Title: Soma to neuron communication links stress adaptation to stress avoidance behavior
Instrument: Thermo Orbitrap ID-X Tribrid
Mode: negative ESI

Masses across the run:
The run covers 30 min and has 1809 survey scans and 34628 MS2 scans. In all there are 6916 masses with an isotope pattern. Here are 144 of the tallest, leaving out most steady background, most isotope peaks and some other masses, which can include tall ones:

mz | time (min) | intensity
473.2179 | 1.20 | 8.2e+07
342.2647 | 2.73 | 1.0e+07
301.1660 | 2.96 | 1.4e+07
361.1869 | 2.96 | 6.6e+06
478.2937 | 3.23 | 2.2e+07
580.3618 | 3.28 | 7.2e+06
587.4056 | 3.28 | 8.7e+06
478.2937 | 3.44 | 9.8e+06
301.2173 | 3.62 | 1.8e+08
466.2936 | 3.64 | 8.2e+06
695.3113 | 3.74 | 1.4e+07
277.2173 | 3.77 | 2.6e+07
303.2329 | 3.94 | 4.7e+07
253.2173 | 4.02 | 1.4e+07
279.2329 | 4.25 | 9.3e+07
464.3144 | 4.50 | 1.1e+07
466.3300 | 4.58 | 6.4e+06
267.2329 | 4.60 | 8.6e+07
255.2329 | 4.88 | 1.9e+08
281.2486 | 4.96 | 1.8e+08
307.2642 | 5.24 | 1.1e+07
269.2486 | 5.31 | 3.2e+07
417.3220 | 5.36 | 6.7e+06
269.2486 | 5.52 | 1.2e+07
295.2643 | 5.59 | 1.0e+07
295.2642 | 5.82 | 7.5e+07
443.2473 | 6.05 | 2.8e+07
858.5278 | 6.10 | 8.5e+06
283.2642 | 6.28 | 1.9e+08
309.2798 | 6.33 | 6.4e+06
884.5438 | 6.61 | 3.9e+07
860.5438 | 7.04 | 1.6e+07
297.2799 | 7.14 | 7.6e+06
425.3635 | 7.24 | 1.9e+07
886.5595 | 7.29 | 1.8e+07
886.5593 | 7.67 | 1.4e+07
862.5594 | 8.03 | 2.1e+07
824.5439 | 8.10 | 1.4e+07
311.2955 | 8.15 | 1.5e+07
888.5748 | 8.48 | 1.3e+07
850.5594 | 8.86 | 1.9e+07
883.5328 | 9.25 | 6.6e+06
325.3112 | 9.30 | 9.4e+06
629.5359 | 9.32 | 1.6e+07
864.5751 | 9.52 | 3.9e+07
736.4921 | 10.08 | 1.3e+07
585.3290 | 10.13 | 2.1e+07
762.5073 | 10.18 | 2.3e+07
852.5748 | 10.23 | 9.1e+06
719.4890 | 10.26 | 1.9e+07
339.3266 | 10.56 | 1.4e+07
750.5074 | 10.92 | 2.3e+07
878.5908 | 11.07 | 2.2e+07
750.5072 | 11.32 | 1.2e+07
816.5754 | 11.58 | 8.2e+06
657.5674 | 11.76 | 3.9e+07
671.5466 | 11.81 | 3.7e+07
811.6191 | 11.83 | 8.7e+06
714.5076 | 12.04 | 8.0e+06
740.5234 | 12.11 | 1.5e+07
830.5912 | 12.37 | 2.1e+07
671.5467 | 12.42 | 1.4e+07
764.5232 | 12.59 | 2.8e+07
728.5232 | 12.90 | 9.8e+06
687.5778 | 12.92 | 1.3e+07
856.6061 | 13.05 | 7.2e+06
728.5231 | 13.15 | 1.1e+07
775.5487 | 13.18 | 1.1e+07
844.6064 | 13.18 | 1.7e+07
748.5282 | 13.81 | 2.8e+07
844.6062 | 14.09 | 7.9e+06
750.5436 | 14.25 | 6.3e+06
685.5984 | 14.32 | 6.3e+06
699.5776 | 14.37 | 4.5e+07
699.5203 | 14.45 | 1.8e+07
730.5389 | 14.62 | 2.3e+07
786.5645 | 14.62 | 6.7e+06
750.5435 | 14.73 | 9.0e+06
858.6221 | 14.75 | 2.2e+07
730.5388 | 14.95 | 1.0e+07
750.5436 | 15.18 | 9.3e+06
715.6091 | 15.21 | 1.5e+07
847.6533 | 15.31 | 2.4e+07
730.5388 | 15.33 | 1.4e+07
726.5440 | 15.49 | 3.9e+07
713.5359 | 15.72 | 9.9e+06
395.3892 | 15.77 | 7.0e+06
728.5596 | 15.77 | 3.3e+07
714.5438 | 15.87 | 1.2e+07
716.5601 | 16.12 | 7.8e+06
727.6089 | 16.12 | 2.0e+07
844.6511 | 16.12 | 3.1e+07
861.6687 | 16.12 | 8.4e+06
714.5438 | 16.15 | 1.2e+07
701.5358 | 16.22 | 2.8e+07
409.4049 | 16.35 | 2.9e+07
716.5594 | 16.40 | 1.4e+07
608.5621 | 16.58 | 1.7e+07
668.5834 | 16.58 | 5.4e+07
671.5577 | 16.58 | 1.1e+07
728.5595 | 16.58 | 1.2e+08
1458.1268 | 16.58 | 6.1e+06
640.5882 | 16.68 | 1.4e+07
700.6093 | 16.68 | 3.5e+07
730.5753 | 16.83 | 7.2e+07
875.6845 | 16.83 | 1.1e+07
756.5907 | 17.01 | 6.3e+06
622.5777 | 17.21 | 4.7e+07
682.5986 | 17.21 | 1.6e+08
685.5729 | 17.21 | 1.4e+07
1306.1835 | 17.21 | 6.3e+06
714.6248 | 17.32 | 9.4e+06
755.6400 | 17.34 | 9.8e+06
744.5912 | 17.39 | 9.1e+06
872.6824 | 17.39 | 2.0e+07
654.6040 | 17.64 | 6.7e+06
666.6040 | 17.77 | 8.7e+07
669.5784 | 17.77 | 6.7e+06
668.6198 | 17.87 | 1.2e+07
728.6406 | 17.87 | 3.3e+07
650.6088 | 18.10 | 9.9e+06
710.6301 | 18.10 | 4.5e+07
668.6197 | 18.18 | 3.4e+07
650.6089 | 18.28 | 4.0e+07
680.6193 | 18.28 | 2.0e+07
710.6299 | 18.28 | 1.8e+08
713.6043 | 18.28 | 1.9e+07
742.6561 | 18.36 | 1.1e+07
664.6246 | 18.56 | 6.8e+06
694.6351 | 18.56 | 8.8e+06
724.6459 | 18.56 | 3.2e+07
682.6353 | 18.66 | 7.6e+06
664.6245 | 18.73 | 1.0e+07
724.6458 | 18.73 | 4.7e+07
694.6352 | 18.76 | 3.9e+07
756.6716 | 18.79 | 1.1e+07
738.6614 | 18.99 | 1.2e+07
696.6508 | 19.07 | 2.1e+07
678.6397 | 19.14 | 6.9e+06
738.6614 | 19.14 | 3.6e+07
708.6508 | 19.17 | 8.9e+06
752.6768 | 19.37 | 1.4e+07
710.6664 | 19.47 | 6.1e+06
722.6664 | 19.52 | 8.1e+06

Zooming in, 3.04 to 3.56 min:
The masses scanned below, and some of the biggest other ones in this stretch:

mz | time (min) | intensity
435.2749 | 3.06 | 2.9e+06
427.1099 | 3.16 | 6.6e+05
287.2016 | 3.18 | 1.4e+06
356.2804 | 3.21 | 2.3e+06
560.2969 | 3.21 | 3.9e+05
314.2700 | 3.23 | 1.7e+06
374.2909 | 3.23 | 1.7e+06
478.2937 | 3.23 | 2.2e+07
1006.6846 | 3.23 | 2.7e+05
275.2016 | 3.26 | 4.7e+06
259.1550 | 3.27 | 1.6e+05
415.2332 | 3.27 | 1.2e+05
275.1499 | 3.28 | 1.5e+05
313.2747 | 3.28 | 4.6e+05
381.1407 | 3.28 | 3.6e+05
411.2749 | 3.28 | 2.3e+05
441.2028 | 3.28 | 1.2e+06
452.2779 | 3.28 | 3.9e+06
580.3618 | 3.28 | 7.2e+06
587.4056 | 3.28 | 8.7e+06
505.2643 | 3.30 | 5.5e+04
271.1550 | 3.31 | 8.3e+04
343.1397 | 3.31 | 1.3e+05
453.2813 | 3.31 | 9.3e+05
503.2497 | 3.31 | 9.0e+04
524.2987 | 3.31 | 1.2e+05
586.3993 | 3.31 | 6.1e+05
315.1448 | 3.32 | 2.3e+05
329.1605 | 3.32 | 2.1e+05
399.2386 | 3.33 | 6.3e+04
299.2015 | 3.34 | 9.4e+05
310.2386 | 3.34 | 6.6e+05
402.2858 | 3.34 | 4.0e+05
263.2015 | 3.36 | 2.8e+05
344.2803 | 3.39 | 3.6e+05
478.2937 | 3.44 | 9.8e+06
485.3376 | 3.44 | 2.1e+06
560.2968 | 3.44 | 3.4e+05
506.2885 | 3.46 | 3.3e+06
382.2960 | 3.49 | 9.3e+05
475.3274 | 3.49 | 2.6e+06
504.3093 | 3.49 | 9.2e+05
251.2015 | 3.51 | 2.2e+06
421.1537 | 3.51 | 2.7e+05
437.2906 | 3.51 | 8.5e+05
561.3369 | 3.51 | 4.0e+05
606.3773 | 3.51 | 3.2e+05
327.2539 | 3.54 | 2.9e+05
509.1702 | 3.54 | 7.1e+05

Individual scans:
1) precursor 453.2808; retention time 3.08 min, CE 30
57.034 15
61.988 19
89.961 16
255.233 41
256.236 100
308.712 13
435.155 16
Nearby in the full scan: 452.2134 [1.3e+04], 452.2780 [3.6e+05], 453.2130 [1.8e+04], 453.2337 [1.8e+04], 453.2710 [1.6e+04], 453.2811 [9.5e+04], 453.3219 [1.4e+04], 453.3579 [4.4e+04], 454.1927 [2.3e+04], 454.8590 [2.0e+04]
Ion formula probably C21H43NO7P-. The selected precursor is its M+1 isotope peak. The spectrum may be mixed.

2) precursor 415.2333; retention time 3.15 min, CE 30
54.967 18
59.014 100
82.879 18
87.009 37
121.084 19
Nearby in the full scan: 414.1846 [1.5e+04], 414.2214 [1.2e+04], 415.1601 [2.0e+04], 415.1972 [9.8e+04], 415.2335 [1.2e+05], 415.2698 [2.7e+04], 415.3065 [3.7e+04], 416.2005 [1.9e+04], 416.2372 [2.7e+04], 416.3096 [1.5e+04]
Composition C21H35O8-; not identified further. Estimated probability 0.93.
Peak formulas, by exact mass: m/z 87.009 C3H3O3-; m/z 59.014 C2H3O2-

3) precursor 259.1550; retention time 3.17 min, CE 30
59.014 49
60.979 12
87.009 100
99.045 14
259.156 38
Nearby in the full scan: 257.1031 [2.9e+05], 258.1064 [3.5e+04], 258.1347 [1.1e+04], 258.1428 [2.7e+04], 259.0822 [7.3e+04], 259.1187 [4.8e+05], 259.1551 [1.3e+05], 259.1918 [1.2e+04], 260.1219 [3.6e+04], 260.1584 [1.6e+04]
Composition C13H23O5-; not identified further. Estimated probability 1.00.
Peak formulas, by exact mass: m/z 259.156 C13H23O5- precursor; m/z 99.045 C5H7O2-; m/z 87.009 C3H3O3-; m/z 59.014 C2H3O2-

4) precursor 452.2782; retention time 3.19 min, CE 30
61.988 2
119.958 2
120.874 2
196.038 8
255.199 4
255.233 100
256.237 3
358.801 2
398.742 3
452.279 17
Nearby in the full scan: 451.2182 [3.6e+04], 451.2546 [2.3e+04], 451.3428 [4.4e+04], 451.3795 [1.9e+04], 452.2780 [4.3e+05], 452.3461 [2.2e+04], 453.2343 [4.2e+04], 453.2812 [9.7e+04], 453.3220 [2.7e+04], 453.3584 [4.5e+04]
lysophosphatidylethanolamine; LPE 16:0; C21H44NO7P; [M-H]-. Branching and the place of the chain on the backbone are not determined.
Peak formulas, by exact mass: m/z 452.279 C21H43NO7P- precursor; m/z 255.233 C16H31O2-; m/z 196.038 C5H11NO5P-

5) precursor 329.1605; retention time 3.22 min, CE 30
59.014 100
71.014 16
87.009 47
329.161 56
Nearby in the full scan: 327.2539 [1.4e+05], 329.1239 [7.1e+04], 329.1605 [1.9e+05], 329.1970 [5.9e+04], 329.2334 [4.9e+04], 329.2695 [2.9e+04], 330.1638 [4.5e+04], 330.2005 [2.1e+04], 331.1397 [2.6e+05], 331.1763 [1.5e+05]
Composition C16H25O7-; not identified further. Estimated probability 0.91.
Peak formulas, by exact mass: m/z 329.161 C16H25O7- precursor; m/z 87.009 C3H3O3-; m/z 71.014 C3H3O2-; m/z 59.014 C2H3O2-

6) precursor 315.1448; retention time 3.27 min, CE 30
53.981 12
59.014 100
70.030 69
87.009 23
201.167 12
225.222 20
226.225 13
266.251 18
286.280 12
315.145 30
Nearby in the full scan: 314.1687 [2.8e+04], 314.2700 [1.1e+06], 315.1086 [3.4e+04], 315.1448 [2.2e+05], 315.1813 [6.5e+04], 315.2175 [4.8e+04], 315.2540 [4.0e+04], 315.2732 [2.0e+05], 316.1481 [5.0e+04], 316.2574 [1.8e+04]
Ion formula probably C15H23O7-. This scan alone may not settle the call. The spectrum may be mixed.

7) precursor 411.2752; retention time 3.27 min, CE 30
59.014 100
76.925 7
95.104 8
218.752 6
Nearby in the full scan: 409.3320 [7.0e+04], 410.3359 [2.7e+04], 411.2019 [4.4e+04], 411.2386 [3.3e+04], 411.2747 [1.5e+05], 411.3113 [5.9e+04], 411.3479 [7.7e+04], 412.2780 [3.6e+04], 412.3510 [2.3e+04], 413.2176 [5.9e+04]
Ion formula probably C23H39O6-. Estimated probability 0.87. The spectrum may be mixed.
Peak formulas, by exact mass: m/z 59.014 C2H3O2-

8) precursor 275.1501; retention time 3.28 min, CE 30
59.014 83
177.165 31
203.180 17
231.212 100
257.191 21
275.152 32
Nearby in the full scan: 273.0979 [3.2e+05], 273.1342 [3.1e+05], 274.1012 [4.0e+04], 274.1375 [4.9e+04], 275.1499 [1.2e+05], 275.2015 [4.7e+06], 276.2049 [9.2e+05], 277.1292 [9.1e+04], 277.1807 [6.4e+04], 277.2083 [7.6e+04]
Ion formula probably C13H23O6-. This scan alone may not settle the call. The spectrum may be mixed.

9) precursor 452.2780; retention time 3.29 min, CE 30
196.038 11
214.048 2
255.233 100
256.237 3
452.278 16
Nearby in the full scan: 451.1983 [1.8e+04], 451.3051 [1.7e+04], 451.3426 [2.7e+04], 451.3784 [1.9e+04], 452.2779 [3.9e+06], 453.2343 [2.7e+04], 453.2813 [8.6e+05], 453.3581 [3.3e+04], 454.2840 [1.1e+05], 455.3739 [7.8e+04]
Lipid: LPE 16:0 (C21H44NO7P, [M-H]-).
Peak formulas, by exact mass: m/z 452.278 C21H43NO7P- precursor; m/z 255.233 C16H31O2-; m/z 196.038 C5H11NO5P-

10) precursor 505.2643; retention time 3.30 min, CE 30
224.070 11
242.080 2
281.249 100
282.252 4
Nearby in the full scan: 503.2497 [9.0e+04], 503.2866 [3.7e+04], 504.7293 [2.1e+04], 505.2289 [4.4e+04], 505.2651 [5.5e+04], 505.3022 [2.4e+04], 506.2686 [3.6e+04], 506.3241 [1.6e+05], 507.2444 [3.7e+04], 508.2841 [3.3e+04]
No annotation. The spectrum may be mixed.

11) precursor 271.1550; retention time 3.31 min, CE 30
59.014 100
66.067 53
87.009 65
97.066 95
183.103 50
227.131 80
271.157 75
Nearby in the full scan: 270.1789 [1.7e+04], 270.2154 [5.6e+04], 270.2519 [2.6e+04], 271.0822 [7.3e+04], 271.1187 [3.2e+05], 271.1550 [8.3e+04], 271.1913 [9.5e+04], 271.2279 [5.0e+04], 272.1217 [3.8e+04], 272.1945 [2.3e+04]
Ion formula probably C14H23O5-. Estimated probability 0.67. The spectrum may be mixed.
Peak formulas, by exact mass: m/z 271.157 C14H23O5- precursor; m/z 183.103 C10H15O3- loss of C4H8O2; m/z 97.066 C6H9O-; m/z 87.009 C3H3O3-; m/z 59.014 C2H3O2-

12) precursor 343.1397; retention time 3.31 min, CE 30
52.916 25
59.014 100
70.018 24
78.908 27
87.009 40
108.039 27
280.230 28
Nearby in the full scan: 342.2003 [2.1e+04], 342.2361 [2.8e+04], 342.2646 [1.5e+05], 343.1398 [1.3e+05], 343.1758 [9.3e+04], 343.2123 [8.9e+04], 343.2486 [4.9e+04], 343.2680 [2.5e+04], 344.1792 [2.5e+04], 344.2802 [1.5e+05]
Composition C16H23O8-; not identified further. This scan alone may not settle the call. Estimated probability 0.95. The spectrum may be mixed.
Peak formulas, by exact mass: m/z 87.009 C3H3O3-; m/z 59.014 C2H3O2-

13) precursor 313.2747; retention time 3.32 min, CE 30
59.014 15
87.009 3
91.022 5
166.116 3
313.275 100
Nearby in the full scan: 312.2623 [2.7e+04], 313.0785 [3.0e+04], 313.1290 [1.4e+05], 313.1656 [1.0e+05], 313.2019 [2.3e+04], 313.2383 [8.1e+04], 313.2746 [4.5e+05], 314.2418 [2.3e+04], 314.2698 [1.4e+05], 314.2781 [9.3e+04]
Ion formula probably C19H37O3-. This scan alone may not settle the call. Estimated probability 0.83.
Peak formulas, by exact mass: m/z 313.275 C19H37O3- precursor; m/z 87.009 C3H3O3-; m/z 59.014 C2H3O2-

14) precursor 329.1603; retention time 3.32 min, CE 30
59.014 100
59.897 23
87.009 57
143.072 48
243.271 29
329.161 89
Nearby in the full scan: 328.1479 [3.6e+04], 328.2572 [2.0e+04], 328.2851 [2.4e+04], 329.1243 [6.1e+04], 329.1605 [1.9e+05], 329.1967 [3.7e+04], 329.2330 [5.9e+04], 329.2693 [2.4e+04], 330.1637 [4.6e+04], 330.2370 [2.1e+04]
Ion formula probably C16H25O7-. This scan alone may not settle the call. Estimated probability 0.82.
Peak formulas, by exact mass: m/z 329.161 C16H25O7- precursor; m/z 143.072 C7H11O3-; m/z 87.009 C3H3O3-; m/z 59.014 C2H3O2-

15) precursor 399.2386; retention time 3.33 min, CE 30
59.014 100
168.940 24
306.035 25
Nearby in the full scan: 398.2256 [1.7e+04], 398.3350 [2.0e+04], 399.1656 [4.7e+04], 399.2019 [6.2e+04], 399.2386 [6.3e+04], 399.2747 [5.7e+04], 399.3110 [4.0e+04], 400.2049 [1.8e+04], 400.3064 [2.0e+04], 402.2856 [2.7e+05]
Composition C21H35O7-; not identified further. Estimated probability 0.91.
Peak formulas, by exact mass: m/z 59.014 C2H3O2-

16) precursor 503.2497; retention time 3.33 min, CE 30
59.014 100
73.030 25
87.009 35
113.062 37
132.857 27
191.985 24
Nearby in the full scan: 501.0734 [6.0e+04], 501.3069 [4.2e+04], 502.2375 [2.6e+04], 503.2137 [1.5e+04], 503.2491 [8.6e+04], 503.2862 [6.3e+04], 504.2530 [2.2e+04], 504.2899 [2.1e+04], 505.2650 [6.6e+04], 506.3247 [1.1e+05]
Not annotated.

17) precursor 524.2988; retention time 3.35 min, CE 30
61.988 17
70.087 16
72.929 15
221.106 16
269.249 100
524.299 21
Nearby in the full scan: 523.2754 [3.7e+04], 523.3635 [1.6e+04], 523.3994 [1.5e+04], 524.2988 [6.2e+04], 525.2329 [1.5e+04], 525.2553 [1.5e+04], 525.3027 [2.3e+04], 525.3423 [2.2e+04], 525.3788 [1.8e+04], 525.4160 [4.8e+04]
Composition C24H47NO9P-; not identified further. Estimated probability 0.94. Likely class: Glycerophospholipids. Another ion of the same compound would help confirm this.
Peak formulas, by exact mass: m/z 524.299 C24H47NO9P- precursor; m/z 269.249 C17H33O2-; m/z 221.106 C12H15NO3-•

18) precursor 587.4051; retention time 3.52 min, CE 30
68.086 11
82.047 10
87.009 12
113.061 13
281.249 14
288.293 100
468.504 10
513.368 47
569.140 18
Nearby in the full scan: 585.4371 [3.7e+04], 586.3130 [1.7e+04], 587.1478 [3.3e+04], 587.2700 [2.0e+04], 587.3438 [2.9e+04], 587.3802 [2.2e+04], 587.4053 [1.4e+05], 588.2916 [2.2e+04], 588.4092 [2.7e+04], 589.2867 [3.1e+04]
No confident match or formula.

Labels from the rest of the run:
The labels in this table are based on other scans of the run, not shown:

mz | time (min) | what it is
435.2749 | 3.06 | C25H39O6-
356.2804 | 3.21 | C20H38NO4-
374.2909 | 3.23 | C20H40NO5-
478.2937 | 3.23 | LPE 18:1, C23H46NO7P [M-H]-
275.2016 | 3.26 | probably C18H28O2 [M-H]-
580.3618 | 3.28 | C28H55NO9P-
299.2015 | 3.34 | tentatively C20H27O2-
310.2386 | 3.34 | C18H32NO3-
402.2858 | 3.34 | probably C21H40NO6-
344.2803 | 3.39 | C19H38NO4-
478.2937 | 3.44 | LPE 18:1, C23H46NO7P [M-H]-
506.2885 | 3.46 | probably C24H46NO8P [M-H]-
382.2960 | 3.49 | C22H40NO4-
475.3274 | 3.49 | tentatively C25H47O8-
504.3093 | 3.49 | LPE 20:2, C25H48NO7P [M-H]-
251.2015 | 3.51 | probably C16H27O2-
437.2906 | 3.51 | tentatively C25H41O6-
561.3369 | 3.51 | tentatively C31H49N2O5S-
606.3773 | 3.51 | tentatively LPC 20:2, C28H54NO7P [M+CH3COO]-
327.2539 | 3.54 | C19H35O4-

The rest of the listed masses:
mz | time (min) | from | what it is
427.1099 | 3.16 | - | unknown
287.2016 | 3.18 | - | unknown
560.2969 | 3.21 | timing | probably [M-H+CH3COONa]- of the molecule that gives 478.2937 (LPE 18:1)
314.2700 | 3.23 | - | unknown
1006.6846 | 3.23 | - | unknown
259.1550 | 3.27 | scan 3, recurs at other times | C13H23O5- (perhaps background, or a peak's tail)
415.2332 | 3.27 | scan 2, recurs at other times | C21H35O8- (perhaps background, or a peak's tail)
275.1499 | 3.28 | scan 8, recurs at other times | tentatively C13H23O6- (the spectrum may be mixed) (perhaps background, or a peak's tail)
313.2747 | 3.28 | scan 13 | tentatively C19H37O3-
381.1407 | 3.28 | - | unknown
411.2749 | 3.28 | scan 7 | tentatively C23H39O6- (the spectrum may be mixed)
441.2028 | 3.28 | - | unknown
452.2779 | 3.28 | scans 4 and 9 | LPE 16:0, C21H44NO7P [M-H]-
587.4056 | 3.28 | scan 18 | unknown
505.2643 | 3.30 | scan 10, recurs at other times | unknown (perhaps background, or a peak's tail)
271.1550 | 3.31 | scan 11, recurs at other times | tentatively C14H23O5- (the spectrum may be mixed) (perhaps background, or a peak's tail)
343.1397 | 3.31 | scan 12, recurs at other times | probably C16H23O8- (the spectrum may be mixed) (perhaps background, or a peak's tail)
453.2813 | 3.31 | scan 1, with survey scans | probably an isotope peak of 452.2779
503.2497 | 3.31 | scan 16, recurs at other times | unknown (perhaps background, or a peak's tail)
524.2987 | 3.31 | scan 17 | probably C24H47NO9P-
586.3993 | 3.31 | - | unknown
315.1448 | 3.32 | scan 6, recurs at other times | tentatively C15H23O7- (the spectrum may be mixed) (perhaps background, or a peak's tail)
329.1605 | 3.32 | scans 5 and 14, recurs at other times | C16H25O7- (perhaps background, or a peak's tail)
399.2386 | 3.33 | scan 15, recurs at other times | C21H35O7- (perhaps background, or a peak's tail)
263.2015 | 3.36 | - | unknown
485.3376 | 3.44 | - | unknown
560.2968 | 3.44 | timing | probably [M-H+CH3COONa]- of the molecule that gives 478.2937 (LPE 18:1)
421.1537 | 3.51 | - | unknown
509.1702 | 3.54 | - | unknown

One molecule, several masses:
- At 3.23 min, 2 masses probably come from one molecule, LPE 18:1 (C23H46NO7P): 478.2937 [M-H]- and 560.2969 [M-H+CH3COONa]-.
- At 3.44 min, 2 masses probably come from one molecule, LPE 18:1 (C23H46NO7P): 478.2937 [M-H]- and 560.2968 [M-H+CH3COONa]-.